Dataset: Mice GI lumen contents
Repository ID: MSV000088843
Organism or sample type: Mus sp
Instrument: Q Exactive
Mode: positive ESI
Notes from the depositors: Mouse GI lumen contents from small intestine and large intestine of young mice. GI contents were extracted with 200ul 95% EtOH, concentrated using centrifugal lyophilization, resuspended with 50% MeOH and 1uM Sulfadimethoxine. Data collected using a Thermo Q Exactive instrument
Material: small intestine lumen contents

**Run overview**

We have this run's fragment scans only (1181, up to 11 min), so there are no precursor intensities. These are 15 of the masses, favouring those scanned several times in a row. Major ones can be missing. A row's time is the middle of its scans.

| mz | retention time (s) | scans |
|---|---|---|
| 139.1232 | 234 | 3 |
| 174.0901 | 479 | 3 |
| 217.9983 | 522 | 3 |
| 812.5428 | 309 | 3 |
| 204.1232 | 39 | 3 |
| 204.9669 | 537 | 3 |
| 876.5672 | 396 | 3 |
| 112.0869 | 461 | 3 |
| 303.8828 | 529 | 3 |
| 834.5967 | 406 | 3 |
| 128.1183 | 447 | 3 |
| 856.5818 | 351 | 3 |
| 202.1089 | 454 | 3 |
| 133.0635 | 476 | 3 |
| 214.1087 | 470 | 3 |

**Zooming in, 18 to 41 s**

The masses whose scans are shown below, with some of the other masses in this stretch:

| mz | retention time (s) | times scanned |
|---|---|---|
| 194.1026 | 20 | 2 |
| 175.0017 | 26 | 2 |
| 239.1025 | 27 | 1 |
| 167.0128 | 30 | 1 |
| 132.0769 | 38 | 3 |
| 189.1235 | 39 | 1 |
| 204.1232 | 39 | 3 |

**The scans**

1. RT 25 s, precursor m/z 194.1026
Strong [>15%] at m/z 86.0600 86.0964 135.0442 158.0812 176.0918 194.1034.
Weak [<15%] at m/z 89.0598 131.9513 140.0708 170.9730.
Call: Ion formula probably C7H16NO5+. (p = 0.69).
Annotated peaks: m/z 86.0600 C4H8NO+ loss of C3H8O4; m/z 86.0964 C5H12N+ loss of C2H4O5; m/z 89.0598 C4H9O2+ loss of C3H7NO3; m/z 140.0708 C7H10NO2+ loss of 3 H2O; m/z 158.0812 C7H12NO3+ loss of 2 H2O; m/z 176.0918 C7H14NO4+ loss of H2O; m/z 194.1034 C7H16NO5+ (precursor)

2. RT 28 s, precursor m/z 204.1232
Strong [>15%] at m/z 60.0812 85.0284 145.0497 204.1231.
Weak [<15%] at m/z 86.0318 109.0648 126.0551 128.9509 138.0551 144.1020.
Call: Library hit: Acetylcarnitine; C9H18NO4; [M]+; CC(=O)OC(CC(=O)O)C[N+](C)(C)C. Lipid shorthand: CAR 2:0. (Lipids and lipid-like molecules / Fatty Acyls).
Annotated peaks: m/z 60.0812 C3H10N+ protonated trimethylamine; m/z 85.0284 C4H5O2+ acylcarnitine marker; m/z 144.1020 C7H14NO2+ loss of C2H4O2; m/z 145.0497 C6H9O4+ (*CC(CC(=O)O)OC(C)=O); m/z 204.1231 C9H18NO4+ (precursor)

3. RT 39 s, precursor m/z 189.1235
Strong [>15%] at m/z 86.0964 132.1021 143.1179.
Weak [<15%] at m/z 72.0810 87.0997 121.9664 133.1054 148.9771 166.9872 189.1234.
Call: Ion C8H17N2O3+, likely [M+H]+ of C8H16N2O3; structure open. (p = 0.96). Likely class: Carboxylic acids and derivatives.
Chance of each structure for C8H16N2O3 [M+H]+: Gly-Ile, CCC(C)C(NC(=O)CN)C(=O)O: 15%; Gly-Leu, CC(C)CC(NC(=O)CN)C(=O)O: 12%; something else: 73%
Annotated peaks: m/z 86.0964 C5H12N+ loss of C3H5NO3; m/z 132.1021 C6H14NO2+ loss of C2H3NO; m/z 143.1179 C7H15N2O+ loss of CH2O2; m/z 189.1234 C8H17N2O3+ (precursor)

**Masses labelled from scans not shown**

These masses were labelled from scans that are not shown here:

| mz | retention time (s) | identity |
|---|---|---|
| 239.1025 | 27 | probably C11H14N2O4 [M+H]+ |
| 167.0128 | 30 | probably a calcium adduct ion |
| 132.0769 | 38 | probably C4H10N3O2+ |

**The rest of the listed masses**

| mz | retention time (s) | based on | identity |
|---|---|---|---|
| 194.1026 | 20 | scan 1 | tentatively C7H16NO5+ |
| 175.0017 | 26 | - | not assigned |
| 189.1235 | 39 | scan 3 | probably C8H16N2O3 [M+H]+ |
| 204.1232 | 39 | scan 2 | putatively Acetylcarnitine, C9H18NO4 [M]+ |